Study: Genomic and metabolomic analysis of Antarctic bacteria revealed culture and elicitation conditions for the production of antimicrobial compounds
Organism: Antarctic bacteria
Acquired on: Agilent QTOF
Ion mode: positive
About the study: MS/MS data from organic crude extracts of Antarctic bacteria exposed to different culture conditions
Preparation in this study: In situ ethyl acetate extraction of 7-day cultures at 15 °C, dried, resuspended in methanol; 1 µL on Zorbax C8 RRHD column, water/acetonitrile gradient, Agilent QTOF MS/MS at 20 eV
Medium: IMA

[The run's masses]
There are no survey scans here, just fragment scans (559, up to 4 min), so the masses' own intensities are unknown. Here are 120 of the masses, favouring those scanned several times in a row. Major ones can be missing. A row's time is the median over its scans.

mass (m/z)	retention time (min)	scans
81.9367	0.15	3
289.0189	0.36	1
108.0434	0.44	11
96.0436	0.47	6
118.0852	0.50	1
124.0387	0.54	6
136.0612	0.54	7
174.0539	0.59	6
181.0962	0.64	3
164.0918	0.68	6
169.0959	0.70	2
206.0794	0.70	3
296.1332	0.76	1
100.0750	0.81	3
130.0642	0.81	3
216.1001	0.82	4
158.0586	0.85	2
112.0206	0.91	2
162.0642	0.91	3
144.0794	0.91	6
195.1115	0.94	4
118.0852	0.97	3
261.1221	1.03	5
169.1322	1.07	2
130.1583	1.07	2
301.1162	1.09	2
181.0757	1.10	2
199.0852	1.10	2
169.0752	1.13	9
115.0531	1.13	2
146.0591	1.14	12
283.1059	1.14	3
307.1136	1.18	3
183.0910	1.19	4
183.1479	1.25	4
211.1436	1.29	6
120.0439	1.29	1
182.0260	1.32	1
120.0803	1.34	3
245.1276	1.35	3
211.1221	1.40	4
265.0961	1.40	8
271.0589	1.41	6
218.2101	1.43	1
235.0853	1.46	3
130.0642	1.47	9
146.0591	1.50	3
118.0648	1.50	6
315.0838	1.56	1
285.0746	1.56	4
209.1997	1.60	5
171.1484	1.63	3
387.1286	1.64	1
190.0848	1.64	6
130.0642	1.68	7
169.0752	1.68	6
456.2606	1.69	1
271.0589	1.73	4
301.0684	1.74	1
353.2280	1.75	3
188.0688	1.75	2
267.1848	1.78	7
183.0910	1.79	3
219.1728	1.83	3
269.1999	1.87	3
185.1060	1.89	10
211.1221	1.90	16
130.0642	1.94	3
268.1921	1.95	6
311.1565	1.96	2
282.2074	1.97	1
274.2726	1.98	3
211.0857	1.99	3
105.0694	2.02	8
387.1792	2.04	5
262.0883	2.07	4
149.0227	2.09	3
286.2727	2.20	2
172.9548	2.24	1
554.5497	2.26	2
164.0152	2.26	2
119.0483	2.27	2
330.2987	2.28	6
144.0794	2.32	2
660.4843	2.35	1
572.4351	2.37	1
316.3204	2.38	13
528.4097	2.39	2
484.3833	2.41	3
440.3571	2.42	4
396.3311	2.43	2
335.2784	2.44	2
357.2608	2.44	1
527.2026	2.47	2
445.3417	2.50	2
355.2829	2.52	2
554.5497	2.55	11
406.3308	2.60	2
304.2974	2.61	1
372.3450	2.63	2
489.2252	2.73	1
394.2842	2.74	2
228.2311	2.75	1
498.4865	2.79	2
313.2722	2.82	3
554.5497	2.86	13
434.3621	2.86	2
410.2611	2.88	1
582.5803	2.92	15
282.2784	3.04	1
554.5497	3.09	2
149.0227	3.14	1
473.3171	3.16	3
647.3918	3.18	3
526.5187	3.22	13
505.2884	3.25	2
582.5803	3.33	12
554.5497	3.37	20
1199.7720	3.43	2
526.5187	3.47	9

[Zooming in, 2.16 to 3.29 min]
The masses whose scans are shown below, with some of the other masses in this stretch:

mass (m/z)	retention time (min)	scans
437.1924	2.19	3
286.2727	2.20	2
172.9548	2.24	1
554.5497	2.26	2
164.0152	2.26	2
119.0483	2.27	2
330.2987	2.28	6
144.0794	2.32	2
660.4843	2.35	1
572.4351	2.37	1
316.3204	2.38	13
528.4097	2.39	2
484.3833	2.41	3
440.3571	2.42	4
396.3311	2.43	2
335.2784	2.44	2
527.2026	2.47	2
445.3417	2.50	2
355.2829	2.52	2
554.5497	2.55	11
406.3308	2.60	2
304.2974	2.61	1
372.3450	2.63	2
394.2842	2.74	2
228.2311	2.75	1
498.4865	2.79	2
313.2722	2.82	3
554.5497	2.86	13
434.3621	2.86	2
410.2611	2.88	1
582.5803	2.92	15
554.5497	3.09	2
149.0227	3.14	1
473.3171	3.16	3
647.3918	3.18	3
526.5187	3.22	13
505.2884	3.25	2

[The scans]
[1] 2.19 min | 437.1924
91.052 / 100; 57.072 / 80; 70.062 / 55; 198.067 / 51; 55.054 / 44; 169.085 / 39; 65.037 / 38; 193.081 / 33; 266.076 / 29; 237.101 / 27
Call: Best ion formula, uncertain: C24H30NaO6+. A better scan would help confirm this.
Peaks:
  55.054 C4H7+
  169.085 C9H13O3+
Possible structures for C24H30O6 [M+Na]+ (probability):
  Eplerenone, COC(=O)C1CC2=CC(=O)CCC2(C)C23OC2CC2(C)C(CCC24CCC(=O)O4)C13 0.24
  something else 0.76

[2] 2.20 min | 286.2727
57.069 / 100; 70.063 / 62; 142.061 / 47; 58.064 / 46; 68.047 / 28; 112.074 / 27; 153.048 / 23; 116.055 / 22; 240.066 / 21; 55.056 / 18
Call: Likely formula C17H35NO2 ([M+H]+, ion C17H36NO2+).
Peaks:
  57.069 C4H9+
  58.064 C3H8N+
  70.063 C4H8N+
  112.074 C6H10NO+

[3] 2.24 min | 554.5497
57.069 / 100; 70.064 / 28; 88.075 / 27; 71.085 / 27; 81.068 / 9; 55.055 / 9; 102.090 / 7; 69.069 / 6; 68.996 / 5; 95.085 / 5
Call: Best ion formula, uncertain: C35H72NO3+.
Peaks:
  55.055 C4H7+
  57.069 C4H9+
  68.996 C3HO2+
  69.069 C5H9+
  71.085 C5H11+
  95.085 C7H11+

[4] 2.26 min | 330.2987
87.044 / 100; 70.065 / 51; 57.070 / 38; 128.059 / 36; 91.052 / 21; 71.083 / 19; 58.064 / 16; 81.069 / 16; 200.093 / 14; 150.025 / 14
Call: Best ion formula, uncertain: C19H40NO3+.
Peaks:
  57.070 C4H9+
  58.064 C3H8N+
  70.065 C4H8N+
  81.069 C6H9+
  87.044 C4H7O2+

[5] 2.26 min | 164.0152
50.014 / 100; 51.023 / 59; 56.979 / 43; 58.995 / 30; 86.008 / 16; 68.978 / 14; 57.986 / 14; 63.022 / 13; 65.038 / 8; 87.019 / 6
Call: Formula only (level 4): ion C8H6NOS+; adduct uncertain.
Peaks:
  51.023 C4H3+ (C4H3NOS lost)
  56.979 C2HS+ (C6H5NO lost)
  58.995 C2H3S+ (C6H3NO lost)
  63.022 C5H3+ (C3H3NOS lost)
  65.038 C5H5+ (C3HNOS lost)
  68.978 C3HS+ (C5H5NO lost)

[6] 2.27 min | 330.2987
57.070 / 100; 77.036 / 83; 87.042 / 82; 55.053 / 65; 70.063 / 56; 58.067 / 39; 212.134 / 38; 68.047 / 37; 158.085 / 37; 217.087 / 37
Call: Best ion formula, uncertain: C19H40NO3+. Some main peaks are unassigned, so the spectrum may be mixed.

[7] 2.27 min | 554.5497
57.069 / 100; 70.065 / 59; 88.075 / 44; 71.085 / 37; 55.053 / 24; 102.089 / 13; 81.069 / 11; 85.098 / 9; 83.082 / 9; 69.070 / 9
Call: Best ion formula, uncertain: C35H72NO3+.
Peaks:
  55.053 C4H7+
  57.069 C4H9+
  69.070 C5H9+
  71.085 C5H11+
  81.069 C6H9+

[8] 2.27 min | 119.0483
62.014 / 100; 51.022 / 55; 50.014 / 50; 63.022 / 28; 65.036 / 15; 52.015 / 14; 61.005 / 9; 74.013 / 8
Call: The ion is C8H7O+.
Peaks:
  51.022 C4H3+ (C4H4O lost)
  63.022 C5H3+ (C3H4O lost)

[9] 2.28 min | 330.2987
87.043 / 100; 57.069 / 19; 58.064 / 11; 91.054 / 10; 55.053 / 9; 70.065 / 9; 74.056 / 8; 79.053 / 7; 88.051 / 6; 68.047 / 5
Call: Best ion formula, uncertain: C19H40NO3+.
Peaks:
  55.053 C4H7+
  57.069 C4H9+
  58.064 C3H8N+
  70.065 C4H8N+
  79.053 C6H7+
  87.043 C4H7O2+
  91.054 C7H7+

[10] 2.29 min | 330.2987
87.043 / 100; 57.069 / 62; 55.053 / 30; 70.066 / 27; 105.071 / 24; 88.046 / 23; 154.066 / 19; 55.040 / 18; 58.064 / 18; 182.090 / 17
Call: Best ion formula, uncertain: C19H40NO3+.
Peaks:
  55.053 C4H7+
  57.069 C4H9+
  58.064 C3H8N+
  70.066 C4H8N+
  87.043 C4H7O2+
  105.071 C8H9+
Possible structures (probability):
  12-propoxydodecyl 2-methylprop-2-enoate, C=C(C)C(=O)OCCCCCCCCCCCCOCCC as [M+NH4]+ 0.05
  Penaresidin A, CCC(C)C(O)CCCCCCCCCCC1NC(CO)C1O as [M+H]+ 0.04
  13-ethoxytridecyl 2-methylprop-2-enoate, C=C(C)C(=O)OCCCCCCCCCCCCCOCC as [M+NH4]+ 0.04
  14-hydroxypentadecyl 2-methylprop-2-enoate, C=C(C)C(=O)OCCCCCCCCCCCCCC(C)O as [M+NH4]+ 0.03
  7-octoxyheptyl 2-methylprop-2-enoate, C=C(C)C(=O)OCCCCCCCOCCCCCCCC as [M+NH4]+ 0.03
  something else 0.81

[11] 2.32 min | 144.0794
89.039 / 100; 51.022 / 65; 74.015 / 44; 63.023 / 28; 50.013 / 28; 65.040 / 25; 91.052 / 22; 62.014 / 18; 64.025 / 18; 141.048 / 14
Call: The ion is C10H10N+.
Peaks:
  51.022 C4H3+ (C6H7N lost)
  63.023 C5H3+ (C5H7N lost)
  65.040 C5H5+ (C5H5N lost)
  89.039 C7H5+ (C3H5N lost)

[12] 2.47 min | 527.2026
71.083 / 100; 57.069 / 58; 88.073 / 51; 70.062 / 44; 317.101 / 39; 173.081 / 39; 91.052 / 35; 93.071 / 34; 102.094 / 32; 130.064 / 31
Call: Small ions: 93.071 C7H9+, 57.069 C4H9+. Formula: undetermined. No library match.

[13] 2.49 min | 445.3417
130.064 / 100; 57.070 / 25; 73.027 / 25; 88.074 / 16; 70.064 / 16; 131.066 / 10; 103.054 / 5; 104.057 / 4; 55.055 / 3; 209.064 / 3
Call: Small ions: 88.074 C4H10NO+, 73.027 C3H5O2+, 70.064 C4H8N+, 57.070 C4H9+. Commonly read as 70.064 (proline immonium), though other structures fit. Formula: undetermined. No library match.

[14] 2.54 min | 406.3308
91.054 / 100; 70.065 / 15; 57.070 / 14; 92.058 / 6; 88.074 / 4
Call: Best ion formula, uncertain: C25H44NO3+.
Peaks:
  57.070 C4H9+
  70.065 C4H8N+
  91.054 C7H7+

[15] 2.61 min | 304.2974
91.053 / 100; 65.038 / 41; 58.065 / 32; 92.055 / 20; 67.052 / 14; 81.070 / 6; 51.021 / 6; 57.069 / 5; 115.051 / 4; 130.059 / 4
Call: Likely Benzododecinium, CCCCCCCCCCCC[N+](C)(C)Cc1ccccc1 or a close isomer (C21H38N, [M]+).
Peaks:
  57.069 C4H9+
  58.065 C3H8N+
  65.038 C5H5+
  67.052 C5H7+
  81.070 C6H9+
  91.053 C7H7+

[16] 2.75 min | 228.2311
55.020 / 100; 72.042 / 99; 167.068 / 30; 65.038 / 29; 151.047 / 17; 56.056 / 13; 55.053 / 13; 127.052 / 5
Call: The ion is C14H30NO+. A better scan would help confirm this. Some main peaks are unassigned, so the spectrum may be mixed.

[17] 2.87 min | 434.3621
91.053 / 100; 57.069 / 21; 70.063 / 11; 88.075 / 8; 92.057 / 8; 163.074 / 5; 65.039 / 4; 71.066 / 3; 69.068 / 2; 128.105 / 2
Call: Candidate ion formulas, none certain: C27H48NO3+ 0.81. Top candidate: [M+H]+ of C27H47NO3. Assuming C27H48NO3+: assigned product ions: 163.074 C10H11O2+, 91.053 C7H7+, 88.075 C4H10NO+, 57.069 C4H9+. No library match.

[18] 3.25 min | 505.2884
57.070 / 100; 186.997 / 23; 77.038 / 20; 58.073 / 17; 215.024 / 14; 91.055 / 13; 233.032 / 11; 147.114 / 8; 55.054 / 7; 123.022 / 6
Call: Best ion formula, uncertain: C29H46O3PS+.
Peaks:
  55.054 C4H7+
  57.070 C4H9+
  77.038 C6H5+
  91.055 C7H7+
Possible structures for C29H45O3PS [M+H]+ (probability):
  CSP(=O)(Oc1ccc(C(C)(C)C)cc1C(C)(C)C)Oc1ccc(C(C)(C)C)cc1C(C)(C)C (in silico) 0.15
  something else 0.85

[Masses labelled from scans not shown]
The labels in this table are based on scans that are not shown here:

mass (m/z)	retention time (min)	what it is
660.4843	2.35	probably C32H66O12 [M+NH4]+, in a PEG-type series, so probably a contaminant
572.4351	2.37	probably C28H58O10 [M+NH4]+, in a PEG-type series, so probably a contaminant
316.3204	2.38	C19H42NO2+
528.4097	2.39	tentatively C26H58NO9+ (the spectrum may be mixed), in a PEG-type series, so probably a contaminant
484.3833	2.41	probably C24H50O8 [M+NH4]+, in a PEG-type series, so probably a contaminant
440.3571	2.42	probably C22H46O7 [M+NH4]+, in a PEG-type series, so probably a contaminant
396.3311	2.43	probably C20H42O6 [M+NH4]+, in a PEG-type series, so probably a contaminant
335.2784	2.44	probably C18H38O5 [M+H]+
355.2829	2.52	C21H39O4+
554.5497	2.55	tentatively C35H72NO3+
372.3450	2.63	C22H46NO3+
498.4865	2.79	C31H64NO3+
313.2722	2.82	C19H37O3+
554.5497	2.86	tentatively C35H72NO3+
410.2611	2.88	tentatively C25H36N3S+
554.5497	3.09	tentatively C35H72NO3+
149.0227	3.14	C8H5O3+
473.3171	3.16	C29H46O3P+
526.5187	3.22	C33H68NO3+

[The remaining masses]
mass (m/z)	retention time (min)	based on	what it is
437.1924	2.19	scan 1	tentatively C24H30NaO6+
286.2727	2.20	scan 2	probably C17H35NO2 [M+H]+
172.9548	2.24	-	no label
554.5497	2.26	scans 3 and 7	tentatively C35H72NO3+
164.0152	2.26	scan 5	C8H6NOS+
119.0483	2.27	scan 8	C8H7O+
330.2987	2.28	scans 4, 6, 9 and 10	tentatively C19H40NO3+
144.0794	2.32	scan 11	C10H10N+
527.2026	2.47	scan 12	no label
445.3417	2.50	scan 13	no label
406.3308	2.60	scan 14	tentatively C25H44NO3+
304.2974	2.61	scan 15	likely Benzododecinium or an isomer, C21H38N [M]+, usually a lab contaminant
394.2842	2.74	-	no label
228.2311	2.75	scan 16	probably C14H30NO+ (the spectrum may be mixed)
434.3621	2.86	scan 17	no label
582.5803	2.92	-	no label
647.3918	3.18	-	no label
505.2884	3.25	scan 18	tentatively C29H46O3PS+